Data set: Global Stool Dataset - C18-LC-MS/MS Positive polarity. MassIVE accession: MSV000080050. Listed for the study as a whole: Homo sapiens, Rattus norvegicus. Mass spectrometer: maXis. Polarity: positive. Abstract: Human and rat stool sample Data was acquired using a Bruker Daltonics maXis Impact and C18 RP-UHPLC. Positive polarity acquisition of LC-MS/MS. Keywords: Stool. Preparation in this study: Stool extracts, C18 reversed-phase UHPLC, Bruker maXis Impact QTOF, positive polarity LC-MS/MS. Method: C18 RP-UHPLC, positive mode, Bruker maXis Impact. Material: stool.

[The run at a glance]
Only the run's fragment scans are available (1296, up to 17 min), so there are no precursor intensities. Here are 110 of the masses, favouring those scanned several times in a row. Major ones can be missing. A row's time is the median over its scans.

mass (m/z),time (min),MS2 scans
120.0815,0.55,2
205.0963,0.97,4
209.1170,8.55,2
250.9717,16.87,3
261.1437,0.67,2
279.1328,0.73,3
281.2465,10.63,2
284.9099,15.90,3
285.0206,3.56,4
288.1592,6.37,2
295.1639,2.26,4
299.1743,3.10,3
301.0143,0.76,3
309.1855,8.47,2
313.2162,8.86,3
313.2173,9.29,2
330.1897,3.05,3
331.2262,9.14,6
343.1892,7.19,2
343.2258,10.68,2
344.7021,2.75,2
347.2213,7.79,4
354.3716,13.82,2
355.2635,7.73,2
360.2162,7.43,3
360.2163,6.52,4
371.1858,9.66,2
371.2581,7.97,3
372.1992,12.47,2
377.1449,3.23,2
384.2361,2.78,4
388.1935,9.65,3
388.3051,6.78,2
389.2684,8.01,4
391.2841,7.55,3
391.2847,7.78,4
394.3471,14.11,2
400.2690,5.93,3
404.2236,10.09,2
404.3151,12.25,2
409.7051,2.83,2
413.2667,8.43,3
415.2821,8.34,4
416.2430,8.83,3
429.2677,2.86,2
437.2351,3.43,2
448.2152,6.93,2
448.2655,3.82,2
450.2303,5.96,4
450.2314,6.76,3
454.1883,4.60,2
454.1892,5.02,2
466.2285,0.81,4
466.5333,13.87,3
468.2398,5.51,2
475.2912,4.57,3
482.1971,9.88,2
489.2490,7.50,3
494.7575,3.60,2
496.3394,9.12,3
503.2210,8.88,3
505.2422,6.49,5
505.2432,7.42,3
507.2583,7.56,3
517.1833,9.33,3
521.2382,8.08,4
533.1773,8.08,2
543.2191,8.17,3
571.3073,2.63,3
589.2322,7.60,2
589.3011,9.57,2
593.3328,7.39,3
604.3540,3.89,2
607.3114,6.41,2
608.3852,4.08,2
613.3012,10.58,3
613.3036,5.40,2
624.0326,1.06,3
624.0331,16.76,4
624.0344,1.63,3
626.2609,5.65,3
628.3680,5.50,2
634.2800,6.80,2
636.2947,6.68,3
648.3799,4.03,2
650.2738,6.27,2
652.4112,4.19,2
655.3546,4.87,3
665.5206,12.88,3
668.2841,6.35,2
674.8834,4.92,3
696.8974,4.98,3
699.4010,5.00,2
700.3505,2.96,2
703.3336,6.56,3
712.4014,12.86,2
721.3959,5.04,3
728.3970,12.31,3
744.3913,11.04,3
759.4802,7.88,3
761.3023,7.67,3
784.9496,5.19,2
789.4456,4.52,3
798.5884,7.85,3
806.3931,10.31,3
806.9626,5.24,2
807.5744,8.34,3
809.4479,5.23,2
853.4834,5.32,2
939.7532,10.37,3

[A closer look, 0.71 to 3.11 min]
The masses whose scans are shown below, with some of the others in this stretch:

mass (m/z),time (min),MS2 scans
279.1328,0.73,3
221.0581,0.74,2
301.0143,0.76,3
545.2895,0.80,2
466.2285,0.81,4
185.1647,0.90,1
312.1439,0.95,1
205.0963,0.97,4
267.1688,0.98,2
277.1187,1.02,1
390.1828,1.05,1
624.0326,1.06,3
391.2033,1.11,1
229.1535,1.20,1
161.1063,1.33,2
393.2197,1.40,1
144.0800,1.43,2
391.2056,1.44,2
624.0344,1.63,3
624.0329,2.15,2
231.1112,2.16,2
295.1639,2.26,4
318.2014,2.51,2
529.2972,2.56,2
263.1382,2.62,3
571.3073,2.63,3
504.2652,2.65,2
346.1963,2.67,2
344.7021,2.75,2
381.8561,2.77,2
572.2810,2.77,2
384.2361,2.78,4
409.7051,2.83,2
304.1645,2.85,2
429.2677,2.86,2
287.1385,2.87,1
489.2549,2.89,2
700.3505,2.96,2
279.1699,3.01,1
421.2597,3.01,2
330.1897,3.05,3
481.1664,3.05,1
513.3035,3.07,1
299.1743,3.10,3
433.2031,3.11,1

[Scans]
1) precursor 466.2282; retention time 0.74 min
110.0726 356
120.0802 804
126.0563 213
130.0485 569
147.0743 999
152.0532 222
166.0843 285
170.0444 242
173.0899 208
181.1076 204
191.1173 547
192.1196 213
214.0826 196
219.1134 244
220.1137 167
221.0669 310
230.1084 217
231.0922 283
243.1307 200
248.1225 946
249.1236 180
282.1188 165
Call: Tentative composition C21H32N5O7+. A better scan would help confirm this. Confidence 0.70.
Assigned peaks: 282.1188 = C11H16N5O4+; 248.1225 = C9H18N3O5+; 243.1307 = C9H17N5O3+•; 221.0669 = C9H9N4O3+; 219.1134 = C12H15N2O2+; 191.1173 = C11H15N2O+; 181.1076 = C8H13N4O+; 170.0444 = C7H8NO4+; 166.0843 = C7H10N4O+•; 130.0485 = C5H8NO3+; 120.0802 = C8H10N+

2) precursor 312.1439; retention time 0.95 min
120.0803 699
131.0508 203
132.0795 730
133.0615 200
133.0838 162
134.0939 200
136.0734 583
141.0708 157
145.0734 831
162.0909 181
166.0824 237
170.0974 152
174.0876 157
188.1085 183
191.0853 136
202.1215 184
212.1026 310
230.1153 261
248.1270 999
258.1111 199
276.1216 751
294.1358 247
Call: The ion is C15H22NO6+. Confidence 0.97.
Assigned peaks: 276.1216 = C15H18NO4+ (loss of 2 H2O); 258.1111 = C15H16NO3+ (loss of 3 H2O); 248.1270 = C14H18NO3+ (loss of CH2O2 + H2O); 212.1026 = C11H16O4+•; 202.1215 = C13H16NO+; 162.0909 = C10H12NO+; 132.0795 = C9H10N+; 120.0803 = C8H10N+

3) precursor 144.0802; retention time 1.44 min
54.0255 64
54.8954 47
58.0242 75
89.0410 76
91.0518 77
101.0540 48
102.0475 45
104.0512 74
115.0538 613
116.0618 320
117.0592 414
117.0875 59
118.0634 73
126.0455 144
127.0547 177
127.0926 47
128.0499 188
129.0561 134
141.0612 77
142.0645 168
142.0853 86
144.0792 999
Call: The ion is C10H10N+. Confidence 1.00.
Assigned peaks: 144.0792 = C10H10N+ precursor; 129.0561 = C9H7N+•; 128.0499 = C9H6N+ (loss of CH4); 127.0547 = C10H7+ (loss of NH3); 126.0455 = C10H6+•; 116.0618 = C9H8+•; 115.0538 = C9H7+ (loss of CH3N)

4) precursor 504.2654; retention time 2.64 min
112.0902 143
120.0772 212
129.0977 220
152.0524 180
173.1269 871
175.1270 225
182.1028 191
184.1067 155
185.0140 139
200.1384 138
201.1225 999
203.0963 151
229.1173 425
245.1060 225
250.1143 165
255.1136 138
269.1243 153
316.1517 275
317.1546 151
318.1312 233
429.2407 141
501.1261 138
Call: Tentative composition C21H38N5O9+. A better scan would help confirm this. Confidence 0.74.
Assigned peaks: 318.1312 = C14H22O8+•; 317.1546 = C10H25N2O9+; 316.1517 = C18H22NO4+; 269.1243 = C11H17N4O4+; 250.1143 = C7H16N5O5+; 245.1060 = C17H13N2+; 229.1173 = C10H17N2O4+; 201.1225 = C9H17N2O3+; 200.1384 = C9H18N3O2+; 184.1067 = C8H14N3O2+; 173.1269 = C8H17N2O2+; 120.0772 = C3H10N3O2+

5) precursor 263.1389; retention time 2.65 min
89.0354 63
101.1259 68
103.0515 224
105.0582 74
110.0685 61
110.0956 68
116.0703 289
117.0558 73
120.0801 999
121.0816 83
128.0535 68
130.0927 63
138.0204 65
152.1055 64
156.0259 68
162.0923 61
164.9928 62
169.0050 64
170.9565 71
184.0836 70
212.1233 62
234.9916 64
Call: C14H19N2O3+; most likely C14H18N2O3 as [M+H]+. No structure assigned. Confidence 0.88. Class: Carboxylic acids and derivatives.
Assigned peaks: 152.1055 = C9H14NO+; 120.0801 = C8H10N+; 116.0703 = C5H10NO2+; 110.0956 = C7H12N+

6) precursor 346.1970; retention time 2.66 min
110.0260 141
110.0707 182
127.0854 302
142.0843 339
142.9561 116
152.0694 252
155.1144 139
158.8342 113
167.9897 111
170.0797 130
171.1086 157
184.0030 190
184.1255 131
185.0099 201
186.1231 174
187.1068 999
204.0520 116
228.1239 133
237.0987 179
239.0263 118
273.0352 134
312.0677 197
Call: Tentative composition C15H28N3O6+. A better scan would help confirm this.

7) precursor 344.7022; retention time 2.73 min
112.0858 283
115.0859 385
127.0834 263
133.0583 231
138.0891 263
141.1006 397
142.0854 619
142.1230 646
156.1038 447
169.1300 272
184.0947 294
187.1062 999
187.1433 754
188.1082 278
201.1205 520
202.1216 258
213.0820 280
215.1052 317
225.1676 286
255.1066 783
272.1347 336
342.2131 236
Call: Low-mass fragments fit 142.1230 C8H16NO+, 115.0859 C5H11N2O+, 112.0858 C5H10N3+.

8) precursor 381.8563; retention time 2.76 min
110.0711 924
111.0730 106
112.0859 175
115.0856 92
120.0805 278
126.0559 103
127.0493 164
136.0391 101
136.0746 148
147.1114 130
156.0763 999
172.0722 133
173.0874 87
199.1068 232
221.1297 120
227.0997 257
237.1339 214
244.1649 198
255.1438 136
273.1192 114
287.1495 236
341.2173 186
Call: Low-mass fragments fit 147.1114 C6H15N2O2+, 127.0493 C5H7N2O2+, 120.0805 C8H10N+, 115.0856 C5H11N2O+, 112.0859 C5H10N3+.

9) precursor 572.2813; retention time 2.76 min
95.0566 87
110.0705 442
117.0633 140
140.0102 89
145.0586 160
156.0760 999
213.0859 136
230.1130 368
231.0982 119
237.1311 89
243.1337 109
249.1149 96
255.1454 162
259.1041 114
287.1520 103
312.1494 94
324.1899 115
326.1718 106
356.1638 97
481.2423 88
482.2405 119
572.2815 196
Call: Low-mass fragments fit 110.0705 C5H8N3+.

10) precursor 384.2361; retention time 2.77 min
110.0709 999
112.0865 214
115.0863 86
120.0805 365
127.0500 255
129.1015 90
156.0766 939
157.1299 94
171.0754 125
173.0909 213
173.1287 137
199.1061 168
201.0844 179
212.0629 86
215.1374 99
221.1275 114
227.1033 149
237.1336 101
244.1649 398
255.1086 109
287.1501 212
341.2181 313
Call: Low-mass fragments fit 173.0909 C7H13N2O3+, 171.0754 C7H11N2O3+, 120.0805 C8H10N+, 115.0863 C5H11N2O+.

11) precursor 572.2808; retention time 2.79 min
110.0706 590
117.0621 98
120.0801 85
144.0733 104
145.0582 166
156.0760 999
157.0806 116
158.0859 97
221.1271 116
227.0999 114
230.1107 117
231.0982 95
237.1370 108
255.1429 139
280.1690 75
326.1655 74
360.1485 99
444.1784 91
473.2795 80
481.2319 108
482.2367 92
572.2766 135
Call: Low-mass fragments fit 156.0760 C6H10N3O2+, 120.0801 C8H10N+, 110.0706 C5H8N3+.

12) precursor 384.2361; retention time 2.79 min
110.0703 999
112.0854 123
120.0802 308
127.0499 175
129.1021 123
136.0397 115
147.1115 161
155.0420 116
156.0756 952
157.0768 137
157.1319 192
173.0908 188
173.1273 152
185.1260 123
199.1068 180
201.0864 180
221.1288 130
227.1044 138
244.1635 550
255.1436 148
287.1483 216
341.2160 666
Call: Low-mass fragments fit 173.0908 C7H13N2O3+, 156.0756 C6H10N3O2+, 147.1115 C6H15N2O2+, 129.1021 C6H13N2O+, 120.0802 C8H10N+, 110.0703 C5H8N3+.

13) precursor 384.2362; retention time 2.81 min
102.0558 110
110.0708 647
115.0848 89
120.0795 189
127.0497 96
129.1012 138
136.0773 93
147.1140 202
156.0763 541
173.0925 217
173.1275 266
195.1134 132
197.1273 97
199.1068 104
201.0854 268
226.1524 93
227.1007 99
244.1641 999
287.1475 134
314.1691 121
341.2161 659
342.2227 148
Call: Low-mass fragments fit 127.0497 C5H7N2O2+.

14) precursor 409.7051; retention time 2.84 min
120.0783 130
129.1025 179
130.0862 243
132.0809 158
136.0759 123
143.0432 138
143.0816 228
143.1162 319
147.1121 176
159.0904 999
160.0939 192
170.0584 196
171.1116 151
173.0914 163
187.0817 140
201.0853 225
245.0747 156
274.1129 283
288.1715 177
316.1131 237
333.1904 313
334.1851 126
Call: Low-mass fragments fit 159.0904 C10H11N2+, 147.1121 C6H15N2O2+, 136.0759 C8H10NO+, 132.0809 C9H10N+, 130.0862 C6H12NO2+, 129.1025 C6H13N2O+.

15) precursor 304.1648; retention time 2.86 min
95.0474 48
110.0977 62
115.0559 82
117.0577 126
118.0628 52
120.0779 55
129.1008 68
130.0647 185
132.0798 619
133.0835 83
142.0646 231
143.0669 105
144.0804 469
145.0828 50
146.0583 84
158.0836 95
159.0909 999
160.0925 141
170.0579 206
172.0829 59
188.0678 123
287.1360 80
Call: Tentatively tryptophylvaline, CC(C)C(NC(=O)C(N)Cc1c[nH]c2ccccc12)C(=O)O or a related isomer (C16H21N3O3, [M+H]+). Confidence 0.70. Class: Carboxylic acids and derivatives.
Assigned peaks: 159.0909 = C10H11N2+; 144.0804 = C10H10N+; 142.0646 = C10H8N+; 132.0798 = C9H10N+; 130.0647 = C9H8N+; 129.1008 = C6H13N2O+; 117.0577 = C8H7N+•

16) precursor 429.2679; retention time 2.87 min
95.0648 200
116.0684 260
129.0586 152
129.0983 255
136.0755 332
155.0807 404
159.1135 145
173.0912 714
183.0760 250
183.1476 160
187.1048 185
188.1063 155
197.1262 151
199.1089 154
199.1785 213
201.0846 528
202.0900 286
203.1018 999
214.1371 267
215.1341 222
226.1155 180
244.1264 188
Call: Low-mass fragments fit 173.0912 C7H13N2O3+, 136.0755 C8H10NO+.

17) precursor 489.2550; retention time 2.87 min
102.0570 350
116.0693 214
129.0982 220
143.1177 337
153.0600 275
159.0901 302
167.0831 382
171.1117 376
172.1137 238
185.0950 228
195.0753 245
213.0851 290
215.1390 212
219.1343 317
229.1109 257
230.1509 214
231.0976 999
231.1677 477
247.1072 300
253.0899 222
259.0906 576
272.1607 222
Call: Tentative composition C21H37N4O9+. Confidence 0.74.
Assigned peaks: 259.0906 = C10H15N2O6+; 253.0899 = C9H17O8+; 247.1072 = C13H15N2O3+; 231.0976 = C9H15N2O5+; 219.1343 = C9H19N2O4+; 215.1390 = C10H19N2O3+; 213.0851 = C9H13N2O4+; 195.0753 = C9H11N2O3+; 185.0950 = C13H13O+; 171.1117 = C8H15N2O2+; 159.0901 = C10H11N2+; 143.1177 = C7H15N2O+; 116.0693 = C5H10NO2+

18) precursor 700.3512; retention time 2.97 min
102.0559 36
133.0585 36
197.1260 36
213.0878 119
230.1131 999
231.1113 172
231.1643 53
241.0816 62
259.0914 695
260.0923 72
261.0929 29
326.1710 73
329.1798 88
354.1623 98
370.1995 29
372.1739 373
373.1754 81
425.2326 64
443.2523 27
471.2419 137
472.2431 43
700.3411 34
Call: Tentatively CCC(C)C(NC(=O)C(CCC(=O)O)NC(=O)C(N)CCC(=O)O)C(=O)NC(C(=O)N1CCCC1C(=O)NC(CC(N)=O)C(=O)O)C(C)C or a related isomer (C30H49N7O12, [M+H]+). Confidence 0.52.
Assigned peaks: 700.3411 = C30H50N7O12+ precursor; 231.1113 = C13H15N2O2+; 213.0878 = C10H9N6+
Possible structures for C30H49N7O12 [M+H]+ (probability): CCC(C)C(NC(=O)C(CCC(=O)O)NC(=O)C(N)CCC(=O)O)C(=O)NC(C(=O)N1CCCC1C(=O)NC(CC(N)=O)C(=O)O)C(C)C, p=33%; not listed, p=67%

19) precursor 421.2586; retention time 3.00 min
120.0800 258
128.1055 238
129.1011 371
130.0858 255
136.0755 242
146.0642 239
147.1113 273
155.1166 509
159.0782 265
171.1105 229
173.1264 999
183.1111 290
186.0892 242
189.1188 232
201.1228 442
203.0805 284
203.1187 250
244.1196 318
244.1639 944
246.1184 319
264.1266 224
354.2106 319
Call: Low-mass fragments fit 147.1113 C6H15N2O2+, 136.0755 C8H10NO+, 120.0800 C8H10N+.

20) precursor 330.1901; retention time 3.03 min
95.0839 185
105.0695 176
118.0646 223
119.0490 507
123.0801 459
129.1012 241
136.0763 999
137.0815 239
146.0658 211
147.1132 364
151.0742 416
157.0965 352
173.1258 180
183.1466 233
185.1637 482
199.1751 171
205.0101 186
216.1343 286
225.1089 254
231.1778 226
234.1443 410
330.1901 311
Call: Low-mass fragments fit 136.0763 C8H10NO+, 118.0646 C8H8N+, 105.0695 C8H9+.

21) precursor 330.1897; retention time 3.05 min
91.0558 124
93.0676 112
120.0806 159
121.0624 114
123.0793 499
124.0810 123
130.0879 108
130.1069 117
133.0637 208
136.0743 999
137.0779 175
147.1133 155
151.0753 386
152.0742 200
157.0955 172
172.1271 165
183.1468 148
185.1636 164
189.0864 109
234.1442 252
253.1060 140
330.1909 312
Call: Low-mass fragments fit 120.0806 C8H10N+.

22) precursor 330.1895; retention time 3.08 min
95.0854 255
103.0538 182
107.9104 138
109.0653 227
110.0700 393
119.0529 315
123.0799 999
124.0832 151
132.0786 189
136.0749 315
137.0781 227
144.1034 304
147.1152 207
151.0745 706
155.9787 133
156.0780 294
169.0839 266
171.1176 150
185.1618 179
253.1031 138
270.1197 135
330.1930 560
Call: Low-mass fragments fit 109.0653 C7H9O+, 103.0538 C8H7+, 95.0854 C7H11+.

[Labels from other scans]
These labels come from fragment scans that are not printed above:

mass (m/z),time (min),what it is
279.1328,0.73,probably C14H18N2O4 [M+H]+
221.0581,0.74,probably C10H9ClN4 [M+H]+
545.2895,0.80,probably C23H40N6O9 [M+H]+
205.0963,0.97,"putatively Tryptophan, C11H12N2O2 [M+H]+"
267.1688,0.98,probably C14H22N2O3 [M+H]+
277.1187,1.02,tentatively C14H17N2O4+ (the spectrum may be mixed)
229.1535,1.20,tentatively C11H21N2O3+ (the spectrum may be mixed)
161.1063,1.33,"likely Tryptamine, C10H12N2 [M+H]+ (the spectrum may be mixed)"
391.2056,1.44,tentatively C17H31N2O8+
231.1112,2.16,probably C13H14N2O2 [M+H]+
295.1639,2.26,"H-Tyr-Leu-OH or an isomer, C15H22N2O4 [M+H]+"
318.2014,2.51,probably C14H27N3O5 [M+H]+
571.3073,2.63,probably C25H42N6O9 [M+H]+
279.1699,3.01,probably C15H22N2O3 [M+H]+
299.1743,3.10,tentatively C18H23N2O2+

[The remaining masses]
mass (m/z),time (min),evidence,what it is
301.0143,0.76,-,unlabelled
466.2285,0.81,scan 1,tentatively C21H32N5O7+
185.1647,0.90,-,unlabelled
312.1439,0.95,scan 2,C15H22NO6+
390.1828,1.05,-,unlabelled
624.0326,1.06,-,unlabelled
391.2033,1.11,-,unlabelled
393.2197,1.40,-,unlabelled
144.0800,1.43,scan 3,C10H10N+
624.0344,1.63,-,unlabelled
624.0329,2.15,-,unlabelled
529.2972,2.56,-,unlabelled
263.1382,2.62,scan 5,probably C14H18N2O3 [M+H]+
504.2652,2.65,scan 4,tentatively C21H38N5O9+
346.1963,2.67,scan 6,tentatively C15H28N3O6+
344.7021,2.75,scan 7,unlabelled
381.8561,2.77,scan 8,unlabelled
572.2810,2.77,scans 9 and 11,unlabelled
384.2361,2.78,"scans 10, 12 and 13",unlabelled
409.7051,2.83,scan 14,unlabelled
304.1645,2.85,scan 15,"tentatively tryptophylvaline or an isomer, C16H21N3O3 [M+H]+"
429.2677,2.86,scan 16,unlabelled
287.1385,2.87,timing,probably [M+H-NH3]+ of the molecule that gives 304.1645 (tentatively tryptophylvaline or an isomer)
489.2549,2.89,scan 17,tentatively C21H37N4O9+
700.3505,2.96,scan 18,"tentatively CCC(C)C(NC(=O)C(CCC(=O)O)NC(=O)C(N)CCC(=O)O)C(=O)NC(C(=O)N1CCCC1C(=O)NC(CC(N)=O)C(=O)O)C(C)C or an isomer, C30H49N7O12 [M+H]+"
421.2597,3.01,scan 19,unlabelled
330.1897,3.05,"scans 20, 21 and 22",unlabelled
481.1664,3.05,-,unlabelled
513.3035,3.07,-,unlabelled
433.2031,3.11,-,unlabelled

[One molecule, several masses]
- At 2.85 min, 2 masses probably come from one molecule, tentatively tryptophylvaline or an isomer (C16H21N3O3): 304.1645 [M+H]+ and 287.1385 [M+H-NH3]+.